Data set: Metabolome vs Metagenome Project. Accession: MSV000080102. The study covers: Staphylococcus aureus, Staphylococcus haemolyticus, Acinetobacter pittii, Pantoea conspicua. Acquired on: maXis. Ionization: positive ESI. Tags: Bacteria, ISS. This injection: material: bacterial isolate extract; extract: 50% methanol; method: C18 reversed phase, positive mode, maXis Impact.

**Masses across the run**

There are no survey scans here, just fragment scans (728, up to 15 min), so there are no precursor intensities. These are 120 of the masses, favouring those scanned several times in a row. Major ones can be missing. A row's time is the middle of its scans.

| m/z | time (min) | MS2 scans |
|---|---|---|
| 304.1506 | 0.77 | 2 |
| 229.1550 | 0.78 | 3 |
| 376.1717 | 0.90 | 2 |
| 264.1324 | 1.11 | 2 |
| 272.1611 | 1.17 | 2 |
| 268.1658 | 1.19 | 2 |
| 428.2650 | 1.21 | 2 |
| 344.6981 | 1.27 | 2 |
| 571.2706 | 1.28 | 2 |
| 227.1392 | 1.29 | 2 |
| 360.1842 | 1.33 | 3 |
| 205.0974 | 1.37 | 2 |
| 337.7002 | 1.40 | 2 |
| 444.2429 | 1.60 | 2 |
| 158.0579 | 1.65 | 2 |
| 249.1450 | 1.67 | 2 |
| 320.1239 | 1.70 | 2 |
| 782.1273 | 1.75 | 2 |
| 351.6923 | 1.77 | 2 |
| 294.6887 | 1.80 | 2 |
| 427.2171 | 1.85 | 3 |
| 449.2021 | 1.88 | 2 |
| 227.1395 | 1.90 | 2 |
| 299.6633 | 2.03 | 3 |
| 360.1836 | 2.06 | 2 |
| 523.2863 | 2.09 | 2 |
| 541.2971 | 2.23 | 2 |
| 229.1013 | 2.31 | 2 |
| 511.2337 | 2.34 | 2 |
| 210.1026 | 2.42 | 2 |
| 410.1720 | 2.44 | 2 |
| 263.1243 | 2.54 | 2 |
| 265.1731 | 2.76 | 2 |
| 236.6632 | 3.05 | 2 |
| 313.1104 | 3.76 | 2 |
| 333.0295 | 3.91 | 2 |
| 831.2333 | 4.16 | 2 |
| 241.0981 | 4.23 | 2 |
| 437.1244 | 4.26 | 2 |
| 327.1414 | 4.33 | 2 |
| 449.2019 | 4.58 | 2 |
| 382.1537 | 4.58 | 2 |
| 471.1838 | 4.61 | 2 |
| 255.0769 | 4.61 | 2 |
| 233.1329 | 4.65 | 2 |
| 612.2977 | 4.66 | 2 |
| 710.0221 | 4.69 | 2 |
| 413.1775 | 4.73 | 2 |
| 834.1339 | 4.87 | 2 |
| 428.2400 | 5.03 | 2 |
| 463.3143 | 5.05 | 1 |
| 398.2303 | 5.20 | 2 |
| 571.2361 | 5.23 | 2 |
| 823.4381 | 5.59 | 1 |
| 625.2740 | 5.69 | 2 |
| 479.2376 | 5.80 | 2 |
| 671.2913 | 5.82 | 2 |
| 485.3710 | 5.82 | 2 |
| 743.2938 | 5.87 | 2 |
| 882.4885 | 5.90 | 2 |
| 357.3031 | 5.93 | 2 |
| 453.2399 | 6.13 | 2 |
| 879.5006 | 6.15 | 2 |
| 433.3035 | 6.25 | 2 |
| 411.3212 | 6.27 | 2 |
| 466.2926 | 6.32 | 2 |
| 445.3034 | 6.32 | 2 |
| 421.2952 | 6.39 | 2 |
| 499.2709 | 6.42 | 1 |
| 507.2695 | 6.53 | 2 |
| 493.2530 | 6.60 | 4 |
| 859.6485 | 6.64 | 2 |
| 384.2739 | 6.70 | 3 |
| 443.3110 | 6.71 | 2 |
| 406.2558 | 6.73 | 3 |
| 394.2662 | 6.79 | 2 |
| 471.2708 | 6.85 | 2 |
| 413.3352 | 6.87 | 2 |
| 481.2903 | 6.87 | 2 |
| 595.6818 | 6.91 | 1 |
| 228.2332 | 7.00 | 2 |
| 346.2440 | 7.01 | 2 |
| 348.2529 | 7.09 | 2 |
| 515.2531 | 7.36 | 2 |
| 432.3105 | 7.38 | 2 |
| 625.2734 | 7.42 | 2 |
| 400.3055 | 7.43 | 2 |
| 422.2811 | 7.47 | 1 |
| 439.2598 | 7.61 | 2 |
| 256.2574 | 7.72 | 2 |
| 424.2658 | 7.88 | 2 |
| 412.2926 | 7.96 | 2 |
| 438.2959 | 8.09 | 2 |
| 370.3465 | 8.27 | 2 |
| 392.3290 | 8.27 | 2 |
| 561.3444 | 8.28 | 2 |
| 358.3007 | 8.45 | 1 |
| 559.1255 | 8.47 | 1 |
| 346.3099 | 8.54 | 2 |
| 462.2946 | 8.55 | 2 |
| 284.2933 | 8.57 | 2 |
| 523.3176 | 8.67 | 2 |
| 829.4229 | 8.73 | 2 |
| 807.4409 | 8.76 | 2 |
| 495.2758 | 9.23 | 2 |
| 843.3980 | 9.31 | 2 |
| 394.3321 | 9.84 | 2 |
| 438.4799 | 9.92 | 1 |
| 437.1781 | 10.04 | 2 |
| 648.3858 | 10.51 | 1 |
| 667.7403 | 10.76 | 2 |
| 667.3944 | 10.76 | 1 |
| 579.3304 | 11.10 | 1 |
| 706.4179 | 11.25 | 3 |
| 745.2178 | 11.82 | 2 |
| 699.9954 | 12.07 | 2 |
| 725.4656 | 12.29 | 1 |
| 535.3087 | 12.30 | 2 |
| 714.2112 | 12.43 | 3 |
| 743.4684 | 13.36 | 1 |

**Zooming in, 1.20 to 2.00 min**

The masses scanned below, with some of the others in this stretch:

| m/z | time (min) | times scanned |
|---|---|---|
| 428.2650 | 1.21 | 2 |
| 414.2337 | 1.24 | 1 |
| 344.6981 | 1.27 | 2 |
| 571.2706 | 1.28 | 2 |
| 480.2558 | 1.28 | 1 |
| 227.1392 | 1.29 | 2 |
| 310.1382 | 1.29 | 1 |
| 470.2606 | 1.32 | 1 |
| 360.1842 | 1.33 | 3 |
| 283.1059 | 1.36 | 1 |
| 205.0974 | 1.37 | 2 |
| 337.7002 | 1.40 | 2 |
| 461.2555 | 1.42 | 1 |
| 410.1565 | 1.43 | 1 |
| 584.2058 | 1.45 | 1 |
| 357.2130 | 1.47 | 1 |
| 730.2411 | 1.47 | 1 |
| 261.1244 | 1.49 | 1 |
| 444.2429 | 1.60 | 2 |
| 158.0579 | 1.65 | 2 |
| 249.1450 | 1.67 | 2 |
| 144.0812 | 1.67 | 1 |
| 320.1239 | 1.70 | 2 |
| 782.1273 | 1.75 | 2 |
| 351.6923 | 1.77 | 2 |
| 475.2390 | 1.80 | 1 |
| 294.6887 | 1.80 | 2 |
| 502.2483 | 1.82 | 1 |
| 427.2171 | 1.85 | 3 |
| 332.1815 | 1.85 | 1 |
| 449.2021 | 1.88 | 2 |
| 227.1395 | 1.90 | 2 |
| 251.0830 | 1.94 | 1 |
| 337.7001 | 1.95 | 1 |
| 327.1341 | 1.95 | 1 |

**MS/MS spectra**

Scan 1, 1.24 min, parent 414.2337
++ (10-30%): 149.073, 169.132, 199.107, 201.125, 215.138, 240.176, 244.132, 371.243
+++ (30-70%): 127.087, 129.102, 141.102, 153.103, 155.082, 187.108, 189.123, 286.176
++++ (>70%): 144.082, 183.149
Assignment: Ion formula probably C18H32N5O6+. This spectrum alone may not be enough to confirm it.
Peak assignments:
m/z 286.176 C13H24N3O4+
m/z 244.132 C15H18NO2+
m/z 215.138 C10H19N2O3+
m/z 201.125 C12H15N3+•
m/z 199.107 C9H15N2O3+
m/z 189.123 C8H17N2O3+
m/z 187.108 C8H15N2O3+
m/z 183.149 C10H19N2O+
m/z 169.132 C9H17N2O+
m/z 155.082 C7H11N2O2+
m/z 141.102 C7H13N2O+
m/z 129.102 C6H13N2O+
m/z 127.087 C6H11N2O+

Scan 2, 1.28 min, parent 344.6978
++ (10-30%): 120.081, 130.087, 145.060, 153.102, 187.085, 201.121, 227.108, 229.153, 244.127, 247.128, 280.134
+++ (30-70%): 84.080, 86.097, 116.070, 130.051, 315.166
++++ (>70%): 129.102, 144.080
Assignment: Small ions: 144.080 C10H10N+, 129.102 C6H13N2O+, 120.081 C8H10N+, 116.070 C5H10NO2+, 86.097 C5H12N+, 84.080 C5H10N+. No formula scored well. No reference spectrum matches.

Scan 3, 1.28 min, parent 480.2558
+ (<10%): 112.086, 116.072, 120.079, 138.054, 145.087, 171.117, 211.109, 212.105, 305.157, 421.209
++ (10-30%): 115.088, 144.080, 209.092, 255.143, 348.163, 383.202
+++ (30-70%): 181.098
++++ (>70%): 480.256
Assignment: Small ions: 171.117 C13H15+, 144.080 C10H10N+. No formula scored well. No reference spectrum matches.

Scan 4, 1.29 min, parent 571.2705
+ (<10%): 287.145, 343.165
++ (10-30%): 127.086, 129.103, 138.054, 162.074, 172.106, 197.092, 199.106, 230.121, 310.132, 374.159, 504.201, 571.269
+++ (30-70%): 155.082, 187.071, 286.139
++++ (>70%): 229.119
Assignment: Possibly a dimer of the ion at 286.139. Small ions: 129.103 C6H13N2O+. No formula scored well. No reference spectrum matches.

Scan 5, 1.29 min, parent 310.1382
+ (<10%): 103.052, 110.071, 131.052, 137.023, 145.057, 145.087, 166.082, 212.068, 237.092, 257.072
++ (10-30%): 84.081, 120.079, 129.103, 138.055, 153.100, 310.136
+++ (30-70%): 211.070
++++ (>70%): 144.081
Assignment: Small ions: 144.081 C10H10N+, 110.071 C5H8N3+, 84.081 C5H10N+. Formula candidates: C14H20N3O5+, score 0.20. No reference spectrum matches.

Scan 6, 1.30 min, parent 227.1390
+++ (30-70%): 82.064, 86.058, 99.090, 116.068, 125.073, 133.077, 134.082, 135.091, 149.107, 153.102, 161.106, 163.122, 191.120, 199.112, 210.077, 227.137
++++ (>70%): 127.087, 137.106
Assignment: C11H19N2O3+; most likely C11H18N2O3 as [M+H]+. No structure assigned.

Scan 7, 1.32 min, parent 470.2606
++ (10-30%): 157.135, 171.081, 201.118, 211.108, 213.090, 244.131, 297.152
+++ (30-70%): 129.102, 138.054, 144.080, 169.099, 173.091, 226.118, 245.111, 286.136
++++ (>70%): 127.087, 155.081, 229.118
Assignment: Small ions: 144.080 C10H10N+, 127.087 C6H11N2O+. No formula scored well. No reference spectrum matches.

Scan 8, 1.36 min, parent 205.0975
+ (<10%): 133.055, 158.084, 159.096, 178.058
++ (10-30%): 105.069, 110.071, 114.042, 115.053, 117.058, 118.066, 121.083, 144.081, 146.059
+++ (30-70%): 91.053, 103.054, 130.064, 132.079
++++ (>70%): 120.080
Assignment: The ion is C11H13N2O2+. Class: Carboxylic acids and derivatives.
Peak assignments:
m/z 146.059 C9H8NO+
m/z 144.081 C10H10N+
m/z 130.064 C9H8N+
m/z 120.080 C8H10N+
m/z 105.069 C8H9+
m/z 103.054 C8H7+
m/z 91.053 C7H7+

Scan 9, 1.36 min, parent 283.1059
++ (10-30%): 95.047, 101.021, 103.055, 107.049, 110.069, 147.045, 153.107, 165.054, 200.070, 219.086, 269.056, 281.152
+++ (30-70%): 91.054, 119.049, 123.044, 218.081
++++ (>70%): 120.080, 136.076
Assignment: Likely cyclo(tyrosyl-prolyl), O=C1NC(Cc2ccc(O)cc2)C(=O)N2CCCC12 or a close isomer (C14H16N2O3, [M+Na]+). This ion alone may not settle the call.
Peak assignments:
m/z 219.086 C10H14NNaO3+•
m/z 218.081 C12H12NO3+
m/z 200.070 C12H10NO2+
m/z 165.054 C9H9O3+
m/z 136.076 C8H10NO+
m/z 123.044 C7H7O2+
m/z 120.080 C8H10N+
m/z 119.049 C8H7O+
m/z 107.049 C7H7O+
m/z 103.055 C8H7+
m/z 101.021 C2H6NaO3+
m/z 95.047 C4H8NaO+
m/z 91.054 C7H7+

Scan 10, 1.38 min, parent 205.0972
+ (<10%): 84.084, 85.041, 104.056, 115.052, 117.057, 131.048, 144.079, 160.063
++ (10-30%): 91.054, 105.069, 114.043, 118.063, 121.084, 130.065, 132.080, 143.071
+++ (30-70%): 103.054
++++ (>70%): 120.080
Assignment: C11H13N2O2+; most likely C11H12N2O2 as [M+H]+. No structure assigned. Class: Carboxylic acids and derivatives.
Peak assignments:
m/z 132.080 C9H10N+
m/z 131.048 C9H7O+
m/z 130.065 C9H8N+
m/z 120.080 C8H10N+
m/z 105.069 C8H9+
m/z 103.054 C8H7+
m/z 91.054 C7H7+
Candidates for C11H12N2O2 [M+H]+, with the chance of each:
O=C1CNC(=O)C(Cc2ccccc2)N1, p=0.32
3-[(1S)-1-amino-2-phenylethyl]-4H-1,2-oxazol-5-one, NC(Cc1ccccc1)C1=NOC(=O)C1, p=0.04
other, p=0.64

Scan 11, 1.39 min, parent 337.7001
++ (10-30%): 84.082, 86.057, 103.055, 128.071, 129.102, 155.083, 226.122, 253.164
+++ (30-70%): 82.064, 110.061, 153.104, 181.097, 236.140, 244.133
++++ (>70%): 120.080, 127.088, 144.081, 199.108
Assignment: Small ions: 128.071 C6H10NO2+, 120.080 C8H10N+, 110.061 C6H8NO+. No formula scored well. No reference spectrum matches.

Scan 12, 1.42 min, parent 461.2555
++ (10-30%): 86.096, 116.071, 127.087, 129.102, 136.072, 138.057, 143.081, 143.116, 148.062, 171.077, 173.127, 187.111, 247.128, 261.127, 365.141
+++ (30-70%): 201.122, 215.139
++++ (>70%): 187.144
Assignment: Small ions: 127.087 C6H11N2O+, 116.071 C5H10NO2+, 86.096 C5H12N+. No formula scored well. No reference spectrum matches.

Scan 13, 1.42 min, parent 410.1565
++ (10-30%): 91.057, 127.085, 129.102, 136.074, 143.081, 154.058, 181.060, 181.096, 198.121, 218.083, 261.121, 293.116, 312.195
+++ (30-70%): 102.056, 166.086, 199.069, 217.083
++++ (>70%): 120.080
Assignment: Ion formula probably C18H24N3O8+.
Peak assignments:
m/z 293.116 C17H15N3O2+•
m/z 261.121 C14H17N2O3+
m/z 218.083 C15H10N2+•
m/z 217.083 C11H11N3O2+•
m/z 181.096 C9H13N2O2+
m/z 181.060 C8H9N2O3+
m/z 166.086 C9H12NO2+
m/z 143.081 C6H11N2O2+
m/z 129.102 C6H13N2O+
m/z 127.085 C6H11N2O+
m/z 120.080 C8H10N+
Candidates for C18H23N3O8 [M+H]+, with the chance of each:
Glu-Asp-Phe, NC(CCC(=O)O)C(=O)NC(CC(=O)O)C(=O)NC(Cc1ccccc1)C(=O)O, p=0.15
Asp-Glu-Phe, NC(CC(=O)O)C(=O)NC(CCC(=O)O)C(=O)NC(Cc1ccccc1)C(=O)O, p=0.12
Phe-Glu-Asp, NC(Cc1ccccc1)C(=O)NC(CCC(=O)O)C(=O)NC(CC(=O)O)C(=O)O, p=0.03
other, p=0.70

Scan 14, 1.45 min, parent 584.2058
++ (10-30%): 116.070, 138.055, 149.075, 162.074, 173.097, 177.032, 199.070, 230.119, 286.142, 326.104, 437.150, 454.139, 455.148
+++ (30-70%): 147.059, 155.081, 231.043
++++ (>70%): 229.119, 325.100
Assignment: Small ions: 116.070 C5H10NO2+. No formula scored well. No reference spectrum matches.

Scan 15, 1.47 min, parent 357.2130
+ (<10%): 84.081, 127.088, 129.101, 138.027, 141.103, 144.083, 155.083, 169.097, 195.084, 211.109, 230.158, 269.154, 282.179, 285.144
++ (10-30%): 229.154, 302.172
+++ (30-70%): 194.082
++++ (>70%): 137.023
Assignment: Small ions: 141.103 C7H13N2O+, 84.081 C5H10N+. No formula scored well. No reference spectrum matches.

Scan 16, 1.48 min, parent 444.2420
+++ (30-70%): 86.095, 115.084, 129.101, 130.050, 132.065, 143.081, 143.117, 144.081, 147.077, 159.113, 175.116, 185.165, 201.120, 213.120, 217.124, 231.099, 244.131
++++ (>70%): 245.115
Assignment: Small ions: 144.081 C10H10N+, 143.081 C6H11N2O2+, 132.065 C5H10NO3+, 130.050 C5H8NO3+. No formula scored well. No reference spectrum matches.

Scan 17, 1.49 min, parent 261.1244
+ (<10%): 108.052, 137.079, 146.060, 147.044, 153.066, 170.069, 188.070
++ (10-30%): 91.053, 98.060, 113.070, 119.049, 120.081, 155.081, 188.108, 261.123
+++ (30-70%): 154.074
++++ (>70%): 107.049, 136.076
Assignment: Formula C14H16N2O3, ion [M+H]+. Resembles cyclo(tyrosyl-prolyl) (O=C1C(Cc2ccc(O)cc2)N=C(O)C2CCCN12) but not peak for peak; possibly an isomer. Belongs to Organic acids and derivatives / Carboxylic acids and derivatives.
Peak assignments:
m/z 261.123 C14H17N2O3+ (precursor)
m/z 155.081 C7H11N2O2+
m/z 154.074 C7H10N2O2+•
m/z 147.044 C9H7O2+
m/z 136.076 C8H10NO+
m/z 119.049 C8H7O+
m/z 113.070 C5H9N2O+
m/z 107.049 C7H7O+
m/z 98.060 C5H8NO+
m/z 91.053 C7H7+

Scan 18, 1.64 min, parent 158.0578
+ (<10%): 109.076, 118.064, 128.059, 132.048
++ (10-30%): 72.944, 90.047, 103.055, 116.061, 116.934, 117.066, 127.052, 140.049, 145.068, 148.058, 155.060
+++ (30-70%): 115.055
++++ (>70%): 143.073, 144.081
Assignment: Ion formula probably C8H9NNaO+. This ion alone may not settle the call. Some main peaks are unassigned, so the spectrum may be mixed.

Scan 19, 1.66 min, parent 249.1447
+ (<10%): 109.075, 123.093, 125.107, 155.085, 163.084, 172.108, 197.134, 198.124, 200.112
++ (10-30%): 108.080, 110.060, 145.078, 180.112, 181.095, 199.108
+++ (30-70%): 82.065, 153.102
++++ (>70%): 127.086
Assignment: Small ions: 125.107 C7H13N2+, 82.065 C5H8N+. Formula candidates: C10H21N2O5+, score 0.21. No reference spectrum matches.

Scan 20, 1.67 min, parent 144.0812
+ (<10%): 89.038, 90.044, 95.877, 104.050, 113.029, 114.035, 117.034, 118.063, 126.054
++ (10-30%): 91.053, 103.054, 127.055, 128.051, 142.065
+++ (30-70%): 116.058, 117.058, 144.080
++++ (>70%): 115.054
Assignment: The ion is C10H10N+. Class: Indoles and derivatives.
Peak assignments:
m/z 144.080 C10H10N+ (precursor)
m/z 127.055 C10H7+
m/z 117.058 C8H7N+•
m/z 115.054 C9H7+
m/z 103.054 C8H7+
m/z 89.038 C7H5+

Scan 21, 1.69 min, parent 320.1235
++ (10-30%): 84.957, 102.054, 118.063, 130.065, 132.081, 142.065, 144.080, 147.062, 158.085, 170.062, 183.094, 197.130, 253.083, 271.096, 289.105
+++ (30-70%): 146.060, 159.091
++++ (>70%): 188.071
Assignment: C15H18N3O5+; most likely C15H17N3O5 as [M+H]+. No structure assigned. Class: Carboxylic acids and derivatives.
Peak assignments:
m/z 289.105 C14H15N3O4+•
m/z 271.096 C14H13N3O3+•
m/z 253.083 C14H11N3O2+•
m/z 188.071 C11H10NO2+
m/z 159.091 C10H11N2+
m/z 146.060 C9H8NO+
m/z 144.080 C10H10N+
m/z 142.065 C10H8N+
m/z 132.081 C9H10N+
m/z 130.065 C9H8N+
m/z 102.054 C4H8NO2+
Candidates for C15H17N3O5 [M+H]+, with the chance of each:
aspartyltryptophan, NC(CC(=O)O)C(=O)NC(Cc1c[nH]c2ccccc12)C(=O)O, p=0.21
other, p=0.79

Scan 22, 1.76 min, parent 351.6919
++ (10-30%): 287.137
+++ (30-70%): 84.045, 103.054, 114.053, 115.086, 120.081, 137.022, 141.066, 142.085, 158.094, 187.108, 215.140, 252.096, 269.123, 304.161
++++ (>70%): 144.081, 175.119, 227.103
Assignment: Small ions: 144.081 C10H10N+, 120.081 C8H10N+, 115.086 C5H11N2O+, 103.054 C8H7+, 84.045 C4H6NO+. No formula scored well. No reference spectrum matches.

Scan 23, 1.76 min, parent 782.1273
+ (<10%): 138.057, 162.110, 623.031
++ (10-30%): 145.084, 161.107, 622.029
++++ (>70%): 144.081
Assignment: Small ions: 161.107 C10H13N2+, 144.081 C10H10N+. No formula scored well. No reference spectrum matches.

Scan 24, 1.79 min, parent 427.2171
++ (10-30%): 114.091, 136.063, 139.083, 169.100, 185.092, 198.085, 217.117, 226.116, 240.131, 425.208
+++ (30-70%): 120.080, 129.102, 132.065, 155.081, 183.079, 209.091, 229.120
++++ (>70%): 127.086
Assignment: Small ions: 169.100 C13H13+, 132.065 C5H10NO3+, 120.080 C8H10N+, 114.091 C6H12NO+. No formula scored well. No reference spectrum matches.

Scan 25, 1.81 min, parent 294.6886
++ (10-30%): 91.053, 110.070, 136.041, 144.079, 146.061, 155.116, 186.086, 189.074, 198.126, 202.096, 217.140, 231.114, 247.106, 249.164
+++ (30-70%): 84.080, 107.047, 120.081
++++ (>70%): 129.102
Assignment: Small ions: 91.053 C7H7+, 84.080 C5H10N+. No formula scored well. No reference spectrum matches.

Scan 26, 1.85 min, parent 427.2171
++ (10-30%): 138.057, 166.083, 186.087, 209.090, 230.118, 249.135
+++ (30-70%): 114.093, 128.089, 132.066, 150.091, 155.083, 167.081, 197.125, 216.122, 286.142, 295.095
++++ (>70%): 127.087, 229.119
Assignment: Small ions: 132.066 C5H10NO3+, 127.087 C6H11N2O+. No formula scored well. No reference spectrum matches.

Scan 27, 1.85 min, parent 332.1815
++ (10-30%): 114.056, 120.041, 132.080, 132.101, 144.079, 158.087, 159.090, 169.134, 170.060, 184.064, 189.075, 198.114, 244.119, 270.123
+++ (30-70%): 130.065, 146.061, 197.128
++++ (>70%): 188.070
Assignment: Small ions: 169.134 C9H17N2O+, 159.090 C10H11N2+, 132.080 C9H10N+, 130.065 C9H8N+. No formula scored well. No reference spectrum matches.

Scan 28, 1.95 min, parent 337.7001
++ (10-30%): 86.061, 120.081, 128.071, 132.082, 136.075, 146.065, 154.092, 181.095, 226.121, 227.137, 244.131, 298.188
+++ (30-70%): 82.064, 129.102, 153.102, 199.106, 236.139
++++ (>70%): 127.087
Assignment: Small ions: 129.102 C6H13N2O+, 128.071 C6H10NO2+, 127.087 C6H11N2O+, 120.081 C8H10N+, 82.064 C5H8N+. No formula scored well. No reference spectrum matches.

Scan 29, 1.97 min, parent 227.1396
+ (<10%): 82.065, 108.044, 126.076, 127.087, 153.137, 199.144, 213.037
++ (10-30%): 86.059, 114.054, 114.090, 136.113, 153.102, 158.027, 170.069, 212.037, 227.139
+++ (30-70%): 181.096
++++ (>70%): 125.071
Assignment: C11H19N2O3+; most likely C11H18N2O3 as [M+H]+. No structure assigned. Class: Carboxylic acids and derivatives.
Peak assignments:
m/z 227.139 C11H19N2O3+ (precursor)
m/z 199.144 C10H19N2O2+
m/z 181.096 C9H13N2O2+
m/z 170.069 C7H10N2O3+•
m/z 153.102 C8H13N2O+
m/z 127.087 C6H11N2O+
m/z 125.071 C6H9N2O+
m/z 114.090 C6H12NO+
m/z 114.054 C5H8NO2+
m/z 108.044 C6H6NO+
m/z 86.059 C4H8NO+
m/z 82.065 C5H8N+

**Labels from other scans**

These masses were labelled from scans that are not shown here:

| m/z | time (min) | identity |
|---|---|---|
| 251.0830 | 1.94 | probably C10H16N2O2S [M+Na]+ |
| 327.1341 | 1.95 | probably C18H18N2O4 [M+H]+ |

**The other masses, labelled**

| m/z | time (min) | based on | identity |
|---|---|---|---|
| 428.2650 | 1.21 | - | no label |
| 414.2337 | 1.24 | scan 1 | tentatively C18H32N5O6+ |
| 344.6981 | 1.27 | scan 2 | no label |
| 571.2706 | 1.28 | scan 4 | no label |
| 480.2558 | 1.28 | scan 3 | no label |
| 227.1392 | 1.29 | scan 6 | probably C11H18N2O3 [M+H]+ |
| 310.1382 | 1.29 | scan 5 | no label |
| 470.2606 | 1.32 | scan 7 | no label |
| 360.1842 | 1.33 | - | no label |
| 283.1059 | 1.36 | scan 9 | likely cyclo(tyrosyl-prolyl) or an isomer, C14H16N2O3 [M+Na]+ |
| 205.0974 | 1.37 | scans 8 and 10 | probably C11H12N2O2 [M+H]+ |
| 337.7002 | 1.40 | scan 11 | no label |
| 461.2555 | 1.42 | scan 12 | no label |
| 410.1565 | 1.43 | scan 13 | tentatively C18H24N3O8+ |
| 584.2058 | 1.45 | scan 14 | no label |
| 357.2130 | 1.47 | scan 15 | no label |
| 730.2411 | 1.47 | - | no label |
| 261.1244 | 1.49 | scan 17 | tentatively cyclo(tyrosyl-prolyl) or an isomer, C14H16N2O3 [M+H]+ |
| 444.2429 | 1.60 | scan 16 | no label |
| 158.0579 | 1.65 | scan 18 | tentatively C8H9NNaO+ (the spectrum may be mixed) |
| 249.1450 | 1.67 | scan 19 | no label |
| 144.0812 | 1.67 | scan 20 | C10H10N+ |
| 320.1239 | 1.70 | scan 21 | probably C15H17N3O5 [M+H]+ |
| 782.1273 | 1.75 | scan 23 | no label |
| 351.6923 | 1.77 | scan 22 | no label |
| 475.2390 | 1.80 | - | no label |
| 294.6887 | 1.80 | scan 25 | no label |
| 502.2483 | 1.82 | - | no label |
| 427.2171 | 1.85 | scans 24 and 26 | no label |
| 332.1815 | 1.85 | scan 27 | no label |
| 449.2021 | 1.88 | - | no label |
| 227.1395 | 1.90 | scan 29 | probably C11H18N2O3 [M+H]+ |
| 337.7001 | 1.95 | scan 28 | no label |